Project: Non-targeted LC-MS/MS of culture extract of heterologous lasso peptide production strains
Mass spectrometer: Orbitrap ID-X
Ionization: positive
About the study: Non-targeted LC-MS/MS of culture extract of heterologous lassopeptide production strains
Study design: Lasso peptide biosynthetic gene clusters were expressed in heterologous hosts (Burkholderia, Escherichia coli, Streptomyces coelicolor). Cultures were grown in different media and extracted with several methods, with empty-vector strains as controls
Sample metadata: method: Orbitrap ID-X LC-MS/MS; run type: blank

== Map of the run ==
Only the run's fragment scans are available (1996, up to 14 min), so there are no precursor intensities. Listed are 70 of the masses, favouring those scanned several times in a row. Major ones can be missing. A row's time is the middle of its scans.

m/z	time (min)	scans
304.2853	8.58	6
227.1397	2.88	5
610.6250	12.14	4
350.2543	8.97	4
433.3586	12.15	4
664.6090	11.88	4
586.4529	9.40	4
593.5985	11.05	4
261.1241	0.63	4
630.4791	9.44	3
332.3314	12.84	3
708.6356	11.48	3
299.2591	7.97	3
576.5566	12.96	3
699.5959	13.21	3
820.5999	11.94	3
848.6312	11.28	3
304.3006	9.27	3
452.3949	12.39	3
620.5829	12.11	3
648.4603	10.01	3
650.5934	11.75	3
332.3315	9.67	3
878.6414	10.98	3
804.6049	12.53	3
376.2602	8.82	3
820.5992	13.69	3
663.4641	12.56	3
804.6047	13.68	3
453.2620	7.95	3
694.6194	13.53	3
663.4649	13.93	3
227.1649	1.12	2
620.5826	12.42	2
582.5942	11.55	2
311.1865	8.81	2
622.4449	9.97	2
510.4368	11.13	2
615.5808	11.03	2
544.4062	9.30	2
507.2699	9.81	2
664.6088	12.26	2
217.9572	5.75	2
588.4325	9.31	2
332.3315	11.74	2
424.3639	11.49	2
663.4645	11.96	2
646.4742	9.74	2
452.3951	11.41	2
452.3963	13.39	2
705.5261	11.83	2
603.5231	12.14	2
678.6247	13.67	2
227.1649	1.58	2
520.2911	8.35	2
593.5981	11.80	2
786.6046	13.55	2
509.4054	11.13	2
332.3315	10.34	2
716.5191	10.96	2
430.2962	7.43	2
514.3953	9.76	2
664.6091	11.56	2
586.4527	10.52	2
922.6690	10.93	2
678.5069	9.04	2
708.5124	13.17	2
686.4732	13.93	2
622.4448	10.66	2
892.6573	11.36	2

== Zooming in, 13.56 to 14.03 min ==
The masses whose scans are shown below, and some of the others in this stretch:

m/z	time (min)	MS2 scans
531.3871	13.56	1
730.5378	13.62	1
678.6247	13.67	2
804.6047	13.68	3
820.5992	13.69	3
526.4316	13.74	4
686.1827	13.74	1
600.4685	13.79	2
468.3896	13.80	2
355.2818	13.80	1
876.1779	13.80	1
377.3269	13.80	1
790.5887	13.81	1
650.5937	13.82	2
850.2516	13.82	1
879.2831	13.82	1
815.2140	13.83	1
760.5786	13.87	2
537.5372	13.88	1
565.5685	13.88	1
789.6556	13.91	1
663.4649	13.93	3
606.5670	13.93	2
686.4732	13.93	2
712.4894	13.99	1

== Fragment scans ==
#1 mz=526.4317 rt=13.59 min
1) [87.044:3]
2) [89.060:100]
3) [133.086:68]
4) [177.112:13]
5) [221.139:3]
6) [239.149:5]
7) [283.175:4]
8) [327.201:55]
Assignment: Ion C27H60NO8+, likely [M+NH4]+ of C27H56O8; structure open.
Chance of each structure for C27H56O8 [M+NH4]+:
CCCCCCCCCCCCCOCCOCCOCCOCCOCCOCCOCCO, p=19%
CCCCCCCCCCCC(C)OCCOCCOCCOCCOCCOCCOCCO (in silico), p=10%
something else, p=71%
Peak formulas, by exact mass:
327.201 = C14H31O8+ loss of C13H29N
283.175 = C12H27O7+
239.149 = C10H23O6+

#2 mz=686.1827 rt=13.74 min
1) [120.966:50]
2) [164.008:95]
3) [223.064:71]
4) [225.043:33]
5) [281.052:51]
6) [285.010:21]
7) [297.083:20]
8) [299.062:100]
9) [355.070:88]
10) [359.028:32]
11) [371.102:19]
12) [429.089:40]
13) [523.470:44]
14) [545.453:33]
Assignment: Formula: undetermined. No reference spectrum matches.

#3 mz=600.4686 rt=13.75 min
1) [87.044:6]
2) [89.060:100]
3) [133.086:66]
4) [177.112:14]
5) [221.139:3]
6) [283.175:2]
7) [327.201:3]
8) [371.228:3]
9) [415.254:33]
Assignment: Likely Polidocanol, CCCCCCCCCCCCOCCOCCOCCOCCOCCOCCOCCOCCOCCO or a close isomer (C30H62O10, [M+NH4]+). Class: Organooxygen compounds.
Peak formulas, by exact mass:
415.254 = C18H39O10+ loss of C12H27N
89.060 = C4H9O2+
87.044 = C4H7O2+

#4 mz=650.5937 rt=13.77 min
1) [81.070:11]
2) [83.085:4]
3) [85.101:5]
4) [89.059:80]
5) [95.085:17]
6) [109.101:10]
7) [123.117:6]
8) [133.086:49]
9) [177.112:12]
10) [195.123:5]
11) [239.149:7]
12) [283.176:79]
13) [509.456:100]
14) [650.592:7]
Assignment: By mass alone: 123.117 C9H15+, 109.101 C8H13+, 95.085 C7H11+, 89.059 C4H9O2+, 81.070 C6H9+. Possible markers: 89.059 (polyethylene glycol unit). Formula: undetermined. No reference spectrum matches.

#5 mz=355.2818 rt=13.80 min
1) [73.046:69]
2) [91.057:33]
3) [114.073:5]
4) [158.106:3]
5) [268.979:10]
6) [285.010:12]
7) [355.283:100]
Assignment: Likely siloxane background ion.

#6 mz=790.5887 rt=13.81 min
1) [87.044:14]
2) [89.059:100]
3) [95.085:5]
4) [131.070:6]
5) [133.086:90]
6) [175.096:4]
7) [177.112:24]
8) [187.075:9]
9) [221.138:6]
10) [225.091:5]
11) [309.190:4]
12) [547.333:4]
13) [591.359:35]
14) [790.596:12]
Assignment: Ion C39H84NO14+, likely [M+NH4]+ of C39H80O14; structure open. Class: Organooxygen compounds.
Peak formulas, by exact mass:
790.596 = C39H84NO14+ precursor
591.359 = C26H55O14+ loss of C13H29N
225.091 = C15H13O2+
221.138 = C10H21O5+
187.075 = C12H11O2+
175.096 = C8H15O4+
131.070 = C6H11O3+
95.085 = C7H11+
89.059 = C4H9O2+
87.044 = C4H7O2+

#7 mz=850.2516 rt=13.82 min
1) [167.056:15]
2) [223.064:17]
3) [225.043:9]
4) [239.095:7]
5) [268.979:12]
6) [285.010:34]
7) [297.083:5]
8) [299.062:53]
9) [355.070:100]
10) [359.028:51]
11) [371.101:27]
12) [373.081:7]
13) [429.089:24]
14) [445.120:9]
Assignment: Likely siloxane background ion.

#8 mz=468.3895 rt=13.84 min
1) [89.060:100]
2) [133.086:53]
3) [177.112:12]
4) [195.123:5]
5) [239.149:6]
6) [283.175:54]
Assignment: Ion C24H54NO7+, likely [M+NH4]+ of C24H50O7; structure open. Class: Organooxygen compounds.
Chance of each structure for C24H50O7 [M+NH4]+:
Hexaethylene glycol monododecyl ether, CCCCCCCCCCCCOCCOCCOCCOCCOCCOCCO, p=38%
CCCCCCCCCCC(C)OCCOCCOCCOCCOCCOCCO (in silico), p=5%
something else, p=57%
Peak formulas, by exact mass:
283.175 = C12H27O7+ loss of C12H27N
239.149 = C10H23O6+
195.123 = C8H19O5+

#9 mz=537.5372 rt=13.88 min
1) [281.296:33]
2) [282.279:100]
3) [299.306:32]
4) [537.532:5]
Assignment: Likely N-[2-(hexadecanoylamino)ethyl]hexadecanamide, CCCCCCCCCCCCCCCC(=O)NCCNC(=O)CCCCCCCCCCCCCCC or a close isomer (C34H68N2O2, [M+H]+). Class: Fatty Acyls.
Peak formulas, by exact mass:
537.532 = C34H69N2O2+ precursor
299.306 = C18H39N2O+
282.279 = C18H36NO+

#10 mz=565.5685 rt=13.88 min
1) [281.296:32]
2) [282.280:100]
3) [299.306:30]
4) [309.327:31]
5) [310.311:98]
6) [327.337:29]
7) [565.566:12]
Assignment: Likely N-[2-(hexadecanoylamino)ethyl]octadecanamide, CCCCCCCCCCCCCCCCCC(=O)NCCNC(=O)CCCCCCCCCCCCCCC or a close isomer (C36H72N2O2, [M+H]+).
Peak formulas, by exact mass:
565.566 = C36H73N2O2+ precursor
327.337 = C20H43N2O+
310.311 = C20H40NO+
309.327 = C20H41N2+
299.306 = C18H39N2O+
282.280 = C18H36NO+
281.296 = C18H37N2+

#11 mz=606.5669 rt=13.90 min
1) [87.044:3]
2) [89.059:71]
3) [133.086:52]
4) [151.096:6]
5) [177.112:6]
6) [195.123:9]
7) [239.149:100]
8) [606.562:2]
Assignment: Best ion formula, uncertain: C35H76NO6+.
Chance of each structure for C35H72O6 [M+NH4]+:
CCCCCCCCCCCCCCCCCCCCCCCCCOCCOCCOCCOCCOCCO (in silico), p=17%
something else, p=83%
Peak formulas, by exact mass:
606.562 = C35H76NO6+ precursor
239.149 = C10H23O6+
195.123 = C8H19O5+
151.096 = C6H15O4+

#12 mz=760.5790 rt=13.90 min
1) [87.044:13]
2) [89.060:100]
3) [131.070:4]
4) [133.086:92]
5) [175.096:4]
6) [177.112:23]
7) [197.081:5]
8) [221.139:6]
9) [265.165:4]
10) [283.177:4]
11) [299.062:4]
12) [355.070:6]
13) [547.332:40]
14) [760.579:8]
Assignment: Ion C38H82NO13+, likely [M+NH4]+ of C38H78O13; structure open. Class: Organooxygen compounds.
Chance of each structure for C38H78O13 [M+NH4]+:
CCCCCCCCCCCCCCOCCOCCOCCOCCOCCOCCOCCOCCOCCOCCOCCOCCO, p=36%
CCCCCCCCCCCCC(C)OCCOCCOCCOCCOCCOCCOCCOCCOCCOCCOCCOCCO (in silico), p=3%
something else, p=61%
Peak formulas, by exact mass:
760.579 = C38H82NO13+ precursor
547.332 = C24H51O13+
221.139 = C10H21O5+
197.081 = C10H13O4+
131.070 = C6H11O3+
89.060 = C4H9O2+
87.044 = C4H7O2+

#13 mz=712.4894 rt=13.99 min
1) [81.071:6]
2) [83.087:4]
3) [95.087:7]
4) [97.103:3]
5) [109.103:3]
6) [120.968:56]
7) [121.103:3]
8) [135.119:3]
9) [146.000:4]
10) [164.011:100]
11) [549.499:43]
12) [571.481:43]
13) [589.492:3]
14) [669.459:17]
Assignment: Ion C37H72NNaO8P+, likely [M+Na]+ of C37H72NO8P; structure open.
Peak formulas, by exact mass:
571.481 = C32H69NaO4P+ loss of C5H3NO4
549.499 = C32H70O4P+ loss of C5H2NNaO4
120.968 = C2H2O4P+

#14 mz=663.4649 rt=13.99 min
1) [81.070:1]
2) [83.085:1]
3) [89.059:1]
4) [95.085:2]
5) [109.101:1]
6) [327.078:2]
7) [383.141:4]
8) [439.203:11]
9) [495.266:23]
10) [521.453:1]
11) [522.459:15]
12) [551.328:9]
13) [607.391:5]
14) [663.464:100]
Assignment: By mass alone: 109.101 C8H13+, 95.085 C7H11+, 83.085 C6H11+, 81.070 C6H9+. Formula: undetermined. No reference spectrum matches.

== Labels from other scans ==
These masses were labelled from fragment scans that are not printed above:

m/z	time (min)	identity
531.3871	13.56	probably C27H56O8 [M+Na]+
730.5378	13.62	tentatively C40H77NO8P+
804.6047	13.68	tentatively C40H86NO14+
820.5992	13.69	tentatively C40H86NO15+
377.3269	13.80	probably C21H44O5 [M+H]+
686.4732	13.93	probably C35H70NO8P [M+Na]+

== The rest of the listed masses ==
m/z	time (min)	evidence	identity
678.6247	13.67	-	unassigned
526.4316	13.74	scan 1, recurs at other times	probably C27H56O8 [M+NH4]+ (perhaps background, or a peak's tail)
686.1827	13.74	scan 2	unassigned
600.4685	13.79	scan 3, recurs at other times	likely Polidocanol or an isomer, C30H62O10 [M+NH4]+, usually a lab contaminant (perhaps background, or a peak's tail)
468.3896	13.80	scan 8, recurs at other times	probably C24H50O7 [M+NH4]+ (perhaps background, or a peak's tail)
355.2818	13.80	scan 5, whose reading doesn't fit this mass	unassigned
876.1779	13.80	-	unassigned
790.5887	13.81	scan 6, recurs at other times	probably C39H80O14 [M+NH4]+ (perhaps background, or a peak's tail)
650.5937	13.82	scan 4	unassigned
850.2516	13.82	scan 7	probably a siloxane background ion
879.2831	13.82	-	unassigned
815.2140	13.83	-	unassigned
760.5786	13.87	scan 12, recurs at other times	probably C38H78O13 [M+NH4]+ (perhaps background, or a peak's tail)
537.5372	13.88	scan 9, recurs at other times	likely N-[2-(hexadecanoylamino)ethyl]hexadecanamide or an isomer, C34H68N2O2 [M+H]+, usually a lab contaminant (perhaps background, or a peak's tail)
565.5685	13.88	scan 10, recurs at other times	likely N-[2-(hexadecanoylamino)ethyl]octadecanamide or an isomer, C36H72N2O2 [M+H]+, usually a lab contaminant (perhaps background, or a peak's tail)
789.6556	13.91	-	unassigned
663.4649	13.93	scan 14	unassigned
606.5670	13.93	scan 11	tentatively C35H76NO6+
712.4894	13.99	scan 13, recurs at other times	probably C37H72NO8P [M+Na]+ (perhaps background, or a peak's tail)